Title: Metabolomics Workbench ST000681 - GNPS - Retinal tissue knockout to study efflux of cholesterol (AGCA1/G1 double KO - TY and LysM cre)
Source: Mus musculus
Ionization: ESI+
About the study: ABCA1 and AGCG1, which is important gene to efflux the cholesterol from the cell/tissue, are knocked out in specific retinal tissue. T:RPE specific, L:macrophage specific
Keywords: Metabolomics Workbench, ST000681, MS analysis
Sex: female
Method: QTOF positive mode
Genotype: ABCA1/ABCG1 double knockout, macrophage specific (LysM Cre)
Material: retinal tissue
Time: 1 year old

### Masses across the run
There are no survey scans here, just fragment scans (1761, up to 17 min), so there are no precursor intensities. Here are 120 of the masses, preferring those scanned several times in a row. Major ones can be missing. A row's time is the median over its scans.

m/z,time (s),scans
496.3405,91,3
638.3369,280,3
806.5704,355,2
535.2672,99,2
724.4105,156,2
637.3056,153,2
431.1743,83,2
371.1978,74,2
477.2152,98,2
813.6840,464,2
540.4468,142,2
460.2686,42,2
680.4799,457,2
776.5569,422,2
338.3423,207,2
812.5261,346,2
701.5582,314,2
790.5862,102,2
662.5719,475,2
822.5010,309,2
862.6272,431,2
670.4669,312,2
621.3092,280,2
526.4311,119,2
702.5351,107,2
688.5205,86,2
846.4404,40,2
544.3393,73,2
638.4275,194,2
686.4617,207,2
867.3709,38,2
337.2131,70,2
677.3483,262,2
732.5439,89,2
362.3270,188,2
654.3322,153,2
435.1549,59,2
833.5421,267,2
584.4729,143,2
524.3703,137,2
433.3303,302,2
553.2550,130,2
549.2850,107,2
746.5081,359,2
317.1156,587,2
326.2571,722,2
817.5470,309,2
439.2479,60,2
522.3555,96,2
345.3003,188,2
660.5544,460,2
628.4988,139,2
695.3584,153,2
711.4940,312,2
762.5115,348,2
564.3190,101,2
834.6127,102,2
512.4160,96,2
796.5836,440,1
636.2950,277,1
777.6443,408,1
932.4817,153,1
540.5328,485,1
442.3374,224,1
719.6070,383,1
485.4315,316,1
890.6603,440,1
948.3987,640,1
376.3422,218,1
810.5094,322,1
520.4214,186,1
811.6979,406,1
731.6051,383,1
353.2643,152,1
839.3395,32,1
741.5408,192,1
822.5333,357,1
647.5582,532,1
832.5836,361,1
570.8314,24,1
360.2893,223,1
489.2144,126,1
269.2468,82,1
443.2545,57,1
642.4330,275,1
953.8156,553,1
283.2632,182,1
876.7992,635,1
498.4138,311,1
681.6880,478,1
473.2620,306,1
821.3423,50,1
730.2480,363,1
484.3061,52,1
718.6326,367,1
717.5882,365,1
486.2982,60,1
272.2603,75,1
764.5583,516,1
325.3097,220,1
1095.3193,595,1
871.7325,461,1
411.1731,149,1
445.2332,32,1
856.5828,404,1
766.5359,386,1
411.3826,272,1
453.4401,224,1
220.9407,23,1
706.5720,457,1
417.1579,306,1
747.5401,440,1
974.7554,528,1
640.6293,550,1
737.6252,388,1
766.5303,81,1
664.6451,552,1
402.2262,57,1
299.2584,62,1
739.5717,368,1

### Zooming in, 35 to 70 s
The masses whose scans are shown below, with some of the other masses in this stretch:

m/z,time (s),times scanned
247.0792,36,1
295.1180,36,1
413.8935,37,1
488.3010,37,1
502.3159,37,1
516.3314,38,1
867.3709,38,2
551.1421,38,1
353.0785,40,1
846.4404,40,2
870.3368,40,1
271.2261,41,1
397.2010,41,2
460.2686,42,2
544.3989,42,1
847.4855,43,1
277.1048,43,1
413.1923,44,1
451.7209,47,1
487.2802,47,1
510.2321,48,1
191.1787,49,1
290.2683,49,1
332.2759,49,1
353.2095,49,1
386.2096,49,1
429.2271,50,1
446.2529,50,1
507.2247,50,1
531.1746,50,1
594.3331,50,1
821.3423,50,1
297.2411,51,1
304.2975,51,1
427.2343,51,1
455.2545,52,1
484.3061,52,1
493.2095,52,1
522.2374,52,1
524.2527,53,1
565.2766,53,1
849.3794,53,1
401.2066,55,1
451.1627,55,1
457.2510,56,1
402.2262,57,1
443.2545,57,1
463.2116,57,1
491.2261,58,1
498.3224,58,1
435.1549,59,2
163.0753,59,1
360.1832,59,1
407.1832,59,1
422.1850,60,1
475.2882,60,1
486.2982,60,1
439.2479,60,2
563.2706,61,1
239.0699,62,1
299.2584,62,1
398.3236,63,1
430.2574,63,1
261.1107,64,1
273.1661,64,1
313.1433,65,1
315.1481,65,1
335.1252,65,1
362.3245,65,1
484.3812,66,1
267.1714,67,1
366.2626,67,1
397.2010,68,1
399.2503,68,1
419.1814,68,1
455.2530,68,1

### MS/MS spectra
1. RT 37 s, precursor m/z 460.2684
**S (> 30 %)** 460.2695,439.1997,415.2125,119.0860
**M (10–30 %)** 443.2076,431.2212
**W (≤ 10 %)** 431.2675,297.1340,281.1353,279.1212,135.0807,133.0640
Losses from the precursor: C2H7N to 415.2125. By mass alone: 119.0860 C9H11+. No formula scored well. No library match.

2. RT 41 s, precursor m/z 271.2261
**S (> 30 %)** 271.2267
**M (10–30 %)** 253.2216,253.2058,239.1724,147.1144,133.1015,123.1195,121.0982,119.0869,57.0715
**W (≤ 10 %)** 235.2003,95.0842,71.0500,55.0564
Tentative composition C16H31O3+. This spectrum alone may not be enough to confirm it.

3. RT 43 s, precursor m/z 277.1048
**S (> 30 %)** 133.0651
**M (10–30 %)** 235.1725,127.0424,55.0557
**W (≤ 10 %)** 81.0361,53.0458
No formula scored well. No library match.

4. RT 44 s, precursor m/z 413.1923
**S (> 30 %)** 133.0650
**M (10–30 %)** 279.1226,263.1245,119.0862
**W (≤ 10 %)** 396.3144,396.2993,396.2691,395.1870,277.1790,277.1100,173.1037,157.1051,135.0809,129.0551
Likely formula C24H28O6 ([M+H]+, ion C24H29O6+). Estimated probability 0.86.
Peaks:
  m/z 119.0862 C9H11+
  m/z 133.0650 C9H9O+
  m/z 279.1226 C15H19O5+
  m/z 395.1870 C24H27O5+ loss of H2O

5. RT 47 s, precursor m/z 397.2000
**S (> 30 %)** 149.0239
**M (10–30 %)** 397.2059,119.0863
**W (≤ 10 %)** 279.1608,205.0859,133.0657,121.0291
Tentative composition C24H29O5+. Estimated probability 0.60.
Peaks:
  m/z 119.0863 C9H11+
  m/z 121.0291 C7H5O2+
  m/z 149.0239 C8H5O3+
  m/z 205.0859 C12H13O3+
  m/z 279.1608 C16H23O4+
  m/z 397.2059 precursor

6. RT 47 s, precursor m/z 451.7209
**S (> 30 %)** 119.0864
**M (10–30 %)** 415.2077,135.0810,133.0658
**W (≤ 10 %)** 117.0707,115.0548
By mass alone: 119.0864 C9H11+, 117.0707 C9H9+. No formula scored well. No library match.

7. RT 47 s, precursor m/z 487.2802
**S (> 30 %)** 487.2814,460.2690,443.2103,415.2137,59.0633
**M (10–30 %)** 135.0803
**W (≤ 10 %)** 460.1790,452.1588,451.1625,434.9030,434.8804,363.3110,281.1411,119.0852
Losses from the precursor: HCN to 460.2690. By mass alone: 119.0852 C9H11+. No formula scored well. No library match.

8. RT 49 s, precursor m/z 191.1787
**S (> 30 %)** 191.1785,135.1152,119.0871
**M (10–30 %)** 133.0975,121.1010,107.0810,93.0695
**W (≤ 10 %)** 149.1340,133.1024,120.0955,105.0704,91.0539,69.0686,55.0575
Tentative composition C14H23+. Possibly formed in the source. Much of the strong signal is not assigned to this ion.

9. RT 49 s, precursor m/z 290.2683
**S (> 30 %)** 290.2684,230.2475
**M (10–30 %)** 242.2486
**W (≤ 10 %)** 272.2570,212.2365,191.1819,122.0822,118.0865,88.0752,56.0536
Tentative composition C16H36NO3+. Estimated probability 0.88.
Chance of each structure for C16H36NO3 [M]+:
  dodecyl-hydroxy-bis(2-hydroxyethyl)azanium, CCCCCCCCCCCC[N+](O)(CCO)CCO (0.07)
  CCCCCCCCCCCC[N+](CO)(CO)CCO (in silico) (0.06)
  none of these (0.87)
Peaks:
  m/z 230.2475 C14H32NO+ loss of C2H4O2
  m/z 242.2486 C15H32NO+ loss of CH4O2
  m/z 290.2684 precursor

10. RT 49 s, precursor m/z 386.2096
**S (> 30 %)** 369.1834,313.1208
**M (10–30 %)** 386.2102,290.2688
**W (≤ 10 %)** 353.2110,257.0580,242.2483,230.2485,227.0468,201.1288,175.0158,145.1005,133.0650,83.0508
Tentative composition C19H33NO5P+. Estimated probability 0.57.
Peaks:
  m/z 133.0650 C9H9O+
  m/z 175.0158 C6H8O4P+
  m/z 257.0580 C11H14O5P+
  m/z 313.1208 C15H22O5P+ loss of C4H11N
  m/z 369.1834 C19H30O5P+ loss of NH3
  m/z 386.2102 precursor

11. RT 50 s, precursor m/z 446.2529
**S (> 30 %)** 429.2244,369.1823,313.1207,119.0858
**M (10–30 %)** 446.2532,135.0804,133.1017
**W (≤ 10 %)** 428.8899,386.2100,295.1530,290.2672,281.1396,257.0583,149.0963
By mass alone: 133.1017 C10H13+, 119.0858 C9H11+. No formula scored well. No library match.

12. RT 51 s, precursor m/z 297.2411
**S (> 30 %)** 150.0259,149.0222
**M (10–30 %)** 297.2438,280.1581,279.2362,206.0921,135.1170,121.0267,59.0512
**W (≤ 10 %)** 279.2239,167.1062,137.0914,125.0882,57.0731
Tentative composition C18H33O3+. This spectrum alone may not be enough to confirm it. Much of the strong signal is not assigned to this ion.

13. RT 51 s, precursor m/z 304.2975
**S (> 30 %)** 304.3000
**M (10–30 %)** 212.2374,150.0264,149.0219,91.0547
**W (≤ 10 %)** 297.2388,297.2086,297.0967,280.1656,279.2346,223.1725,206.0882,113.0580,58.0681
By mass alone: 91.0547 C7H7+. Possible markers: 91.0547 (benzyl or tropylium). No formula scored well. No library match.

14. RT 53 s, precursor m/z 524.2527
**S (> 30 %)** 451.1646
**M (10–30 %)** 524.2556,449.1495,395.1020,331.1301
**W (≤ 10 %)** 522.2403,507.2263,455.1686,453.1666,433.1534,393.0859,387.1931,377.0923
No formula scored well. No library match.

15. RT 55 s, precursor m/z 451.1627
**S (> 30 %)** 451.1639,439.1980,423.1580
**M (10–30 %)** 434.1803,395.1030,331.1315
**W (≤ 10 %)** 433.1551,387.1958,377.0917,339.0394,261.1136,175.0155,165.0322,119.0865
Losses from the precursor: H2O to 433.1551, C4H8 to 395.1030. By mass alone: 119.0865 C9H11+. No formula scored well. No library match.

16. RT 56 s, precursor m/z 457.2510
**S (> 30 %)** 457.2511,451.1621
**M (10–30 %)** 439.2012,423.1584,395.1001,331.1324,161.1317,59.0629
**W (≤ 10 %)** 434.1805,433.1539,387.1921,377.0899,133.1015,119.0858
By mass alone: 133.1015 C10H13+, 119.0858 C9H11+. No formula scored well. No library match.

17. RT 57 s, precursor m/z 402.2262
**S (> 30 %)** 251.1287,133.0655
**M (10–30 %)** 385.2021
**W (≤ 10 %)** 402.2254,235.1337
Tentative composition C23H32NO5+. Estimated probability 0.67.
Peaks:
  m/z 133.0655 C9H9O+
  m/z 235.1337 C14H19O3+
  m/z 251.1287 C14H19O4+
  m/z 385.2021 C23H29O5+ loss of NH3
  m/z 402.2254 precursor

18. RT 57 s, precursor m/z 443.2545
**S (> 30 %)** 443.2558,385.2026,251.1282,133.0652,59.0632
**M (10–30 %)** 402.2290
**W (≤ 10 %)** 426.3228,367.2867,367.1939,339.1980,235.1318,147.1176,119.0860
By mass alone: 147.1176 C11H15+, 119.0860 C9H11+. No formula scored well. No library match.

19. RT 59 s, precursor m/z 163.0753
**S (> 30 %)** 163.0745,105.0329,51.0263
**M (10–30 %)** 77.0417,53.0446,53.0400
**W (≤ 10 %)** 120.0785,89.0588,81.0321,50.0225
Tentative composition C10H11O2+. A better scan would help confirm this.

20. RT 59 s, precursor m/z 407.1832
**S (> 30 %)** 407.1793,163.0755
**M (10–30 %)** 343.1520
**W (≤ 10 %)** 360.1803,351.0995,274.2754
Formula candidates: C18H32O8P+ 0.20. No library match.

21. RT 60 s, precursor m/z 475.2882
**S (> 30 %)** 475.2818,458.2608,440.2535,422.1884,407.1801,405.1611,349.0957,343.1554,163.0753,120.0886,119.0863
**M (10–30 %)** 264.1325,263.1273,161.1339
Losses from the precursor: NH3 to 458.2608, H2O + NH3 to 440.2535. By mass alone: 119.0863 C9H11+. No formula scored well. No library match.

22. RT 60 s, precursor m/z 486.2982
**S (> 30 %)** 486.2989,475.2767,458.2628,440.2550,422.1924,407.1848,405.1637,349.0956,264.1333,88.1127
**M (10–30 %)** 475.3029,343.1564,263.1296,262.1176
By mass alone: 88.1127 C5H14N+. No formula scored well. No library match.

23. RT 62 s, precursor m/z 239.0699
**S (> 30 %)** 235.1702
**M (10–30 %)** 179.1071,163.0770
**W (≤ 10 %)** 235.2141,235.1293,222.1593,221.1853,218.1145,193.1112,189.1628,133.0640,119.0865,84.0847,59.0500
By mass alone: 119.0865 C9H11+, 59.0500 C3H7O+. No formula scored well. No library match.

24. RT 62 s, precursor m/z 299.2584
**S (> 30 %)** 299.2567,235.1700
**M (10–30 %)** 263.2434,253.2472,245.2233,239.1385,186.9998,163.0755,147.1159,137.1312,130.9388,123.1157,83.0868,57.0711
Tentative composition C18H35O3+.

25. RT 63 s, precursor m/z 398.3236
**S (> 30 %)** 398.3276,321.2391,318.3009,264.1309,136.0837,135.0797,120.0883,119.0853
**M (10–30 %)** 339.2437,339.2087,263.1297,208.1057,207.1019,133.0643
By mass alone: 119.0853 C9H11+. No formula scored well. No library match.

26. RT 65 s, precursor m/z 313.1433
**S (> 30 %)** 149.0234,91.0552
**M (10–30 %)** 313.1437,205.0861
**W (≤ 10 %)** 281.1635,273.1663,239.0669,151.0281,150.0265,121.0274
Likely Benzyl butyl phthalate, CCCCOC(=O)c1ccccc1C(=O)OCc1ccccc1 or a close isomer (C19H20O4, [M+H]+). Estimated probability 0.77.
Chance of each structure for C19H20O4 [M+H]+:
  Benzyl butyl phthalate, CCCCOC(=O)c1ccccc1C(=O)OCc1ccccc1 (0.19)
  1-O-butyl 2-O-(3-methylphenyl) benzene-1,2-dicarboxylate, CCCCOC(=O)c1ccccc1C(=O)Oc1cccc(C)c1 (0.06)
  1-O-butyl 2-O-(2-methylphenyl) benzene-1,2-dicarboxylate, CCCCOC(=O)c1ccccc1C(=O)Oc1ccccc1C (0.03)
  none of these (0.72)
Peaks:
  m/z 91.0552 C7H7+
  m/z 149.0234 C8H5O3+
  m/z 205.0861 C12H13O3+
  m/z 313.1437 precursor

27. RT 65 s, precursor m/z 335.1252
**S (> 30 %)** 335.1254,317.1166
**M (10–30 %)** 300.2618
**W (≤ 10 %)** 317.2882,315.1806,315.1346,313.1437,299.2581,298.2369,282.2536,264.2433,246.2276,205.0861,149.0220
Tentative composition C16H24KO5+. This ion alone may not settle the call. Estimated probability 0.83.
Peaks:
  m/z 205.0861 C12H13O3+
  m/z 317.1166 C16H22KO4+ loss of H2O
  m/z 335.1254 precursor

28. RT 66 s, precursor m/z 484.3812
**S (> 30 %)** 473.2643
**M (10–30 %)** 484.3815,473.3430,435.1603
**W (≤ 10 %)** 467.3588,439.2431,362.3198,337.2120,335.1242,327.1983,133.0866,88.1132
Tentative composition C24H54NO8+. This spectrum alone may not be enough to confirm it. Much of the strong signal is not assigned to this ion.

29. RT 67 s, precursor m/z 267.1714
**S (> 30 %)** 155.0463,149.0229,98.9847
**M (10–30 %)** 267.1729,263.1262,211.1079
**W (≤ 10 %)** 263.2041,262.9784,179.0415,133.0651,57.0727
Likely Tributyl phosphate, CCCCOP(=O)(OCCCC)OCCCC (C12H27O4P, [M+H]+). Estimated probability 0.85. Likely class: Organic phosphoric acids and derivatives. A better scan would help confirm this.
Chance of each structure for C12H27O4P [M+H]+:
  Tributyl phosphate, CCCCOP(=O)(OCCCC)OCCCC (0.85)
  none of these (0.15)
Peaks:
  m/z 98.9847 H4O4P+
  m/z 155.0463 C4H12O4P+
  m/z 267.1729 precursor

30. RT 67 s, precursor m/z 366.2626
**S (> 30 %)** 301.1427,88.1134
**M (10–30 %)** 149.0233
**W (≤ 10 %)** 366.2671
Tentative composition C21H36NO4+. A better scan would help confirm this.

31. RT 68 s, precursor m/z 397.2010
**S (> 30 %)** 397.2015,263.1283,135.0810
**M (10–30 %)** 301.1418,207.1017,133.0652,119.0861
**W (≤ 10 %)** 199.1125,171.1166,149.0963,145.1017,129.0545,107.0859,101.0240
Tentative composition C24H29O5+. Estimated probability 0.58.
Chance of each structure for C24H30O6 [M+H-H2O]+:
  Dimethyldibenzylidene sorbitol, Cc1ccc(C2OC3COC(c4ccc(C)c(C)c4)OC3C(C(O)CO)O2)cc1C (0.10)
  Cc1cc(C)cc(C2OC3COC(c4cc(C)cc(C)c4)OC3C(C(O)CO)O2)c1 (0.03)
  none of these (0.87)
Peaks:
  m/z 101.0240 C4H5O3+
  m/z 107.0859 C8H11+
  m/z 119.0861 C9H11+
  m/z 129.0545 C6H9O3+
  m/z 133.0652 C9H9O+
  m/z 135.0810 C9H11O+
  m/z 145.1017 C11H13+
  m/z 149.0963 C10H13O+
  m/z 171.1166 C13H15+
  m/z 199.1125 C14H15O+
  m/z 207.1017 C12H15O3+
  m/z 263.1283 C15H19O4+
  m/z 397.2015 precursor

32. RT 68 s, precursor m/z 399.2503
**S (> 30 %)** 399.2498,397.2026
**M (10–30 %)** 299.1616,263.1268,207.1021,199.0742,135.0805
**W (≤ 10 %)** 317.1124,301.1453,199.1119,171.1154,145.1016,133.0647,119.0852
Tentative composition C18H40O7P+. A better scan would help confirm this.

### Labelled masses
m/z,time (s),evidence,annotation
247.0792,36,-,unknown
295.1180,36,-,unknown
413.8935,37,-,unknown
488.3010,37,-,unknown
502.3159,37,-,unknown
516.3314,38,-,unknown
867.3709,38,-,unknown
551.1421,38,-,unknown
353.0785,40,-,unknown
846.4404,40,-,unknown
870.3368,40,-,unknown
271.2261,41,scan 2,tentatively C16H31O3+
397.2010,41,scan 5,tentatively C24H29O5+
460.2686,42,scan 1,unknown
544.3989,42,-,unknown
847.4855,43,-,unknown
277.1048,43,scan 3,unknown
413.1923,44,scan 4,probably C24H28O6 [M+H]+
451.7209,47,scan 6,unknown
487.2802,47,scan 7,unknown
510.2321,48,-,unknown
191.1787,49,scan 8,tentatively C14H23+ (the spectrum may be mixed)
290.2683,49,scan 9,tentatively C16H36NO3+
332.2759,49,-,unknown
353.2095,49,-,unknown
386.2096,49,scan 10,tentatively C19H33NO5P+
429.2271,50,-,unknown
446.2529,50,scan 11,unknown
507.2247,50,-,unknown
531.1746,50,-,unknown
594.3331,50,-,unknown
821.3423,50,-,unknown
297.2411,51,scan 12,tentatively C18H33O3+ (the spectrum may be mixed)
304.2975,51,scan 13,unknown
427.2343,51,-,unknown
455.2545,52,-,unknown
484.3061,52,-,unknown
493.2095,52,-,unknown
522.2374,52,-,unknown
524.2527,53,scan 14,unknown
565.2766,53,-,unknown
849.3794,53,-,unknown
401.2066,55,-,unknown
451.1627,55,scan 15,unknown
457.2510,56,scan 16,unknown
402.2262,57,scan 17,tentatively C23H32NO5+
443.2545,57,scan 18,unknown
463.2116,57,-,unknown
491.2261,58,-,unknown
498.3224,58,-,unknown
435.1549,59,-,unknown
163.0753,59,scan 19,tentatively C10H11O2+
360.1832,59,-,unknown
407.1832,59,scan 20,unknown
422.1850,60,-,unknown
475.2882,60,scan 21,unknown
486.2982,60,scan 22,unknown
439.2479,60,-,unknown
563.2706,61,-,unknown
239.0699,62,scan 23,unknown
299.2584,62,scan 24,tentatively C18H35O3+
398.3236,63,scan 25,unknown
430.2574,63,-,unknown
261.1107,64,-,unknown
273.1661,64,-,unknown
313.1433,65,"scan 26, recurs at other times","likely Benzyl butyl phthalate or an isomer, C19H20O4 [M+H]+, usually a lab contaminant (perhaps background, or a peak's tail)"
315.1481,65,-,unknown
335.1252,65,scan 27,tentatively C16H24KO5+
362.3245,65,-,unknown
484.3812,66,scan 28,tentatively C24H54NO8+ (the spectrum may be mixed)
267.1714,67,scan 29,"likely Tributyl phosphate, C12H27O4P [M+H]+, usually a lab contaminant"
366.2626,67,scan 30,tentatively C21H36NO4+
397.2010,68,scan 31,tentatively C24H29O5+
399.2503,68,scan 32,tentatively C18H40O7P+
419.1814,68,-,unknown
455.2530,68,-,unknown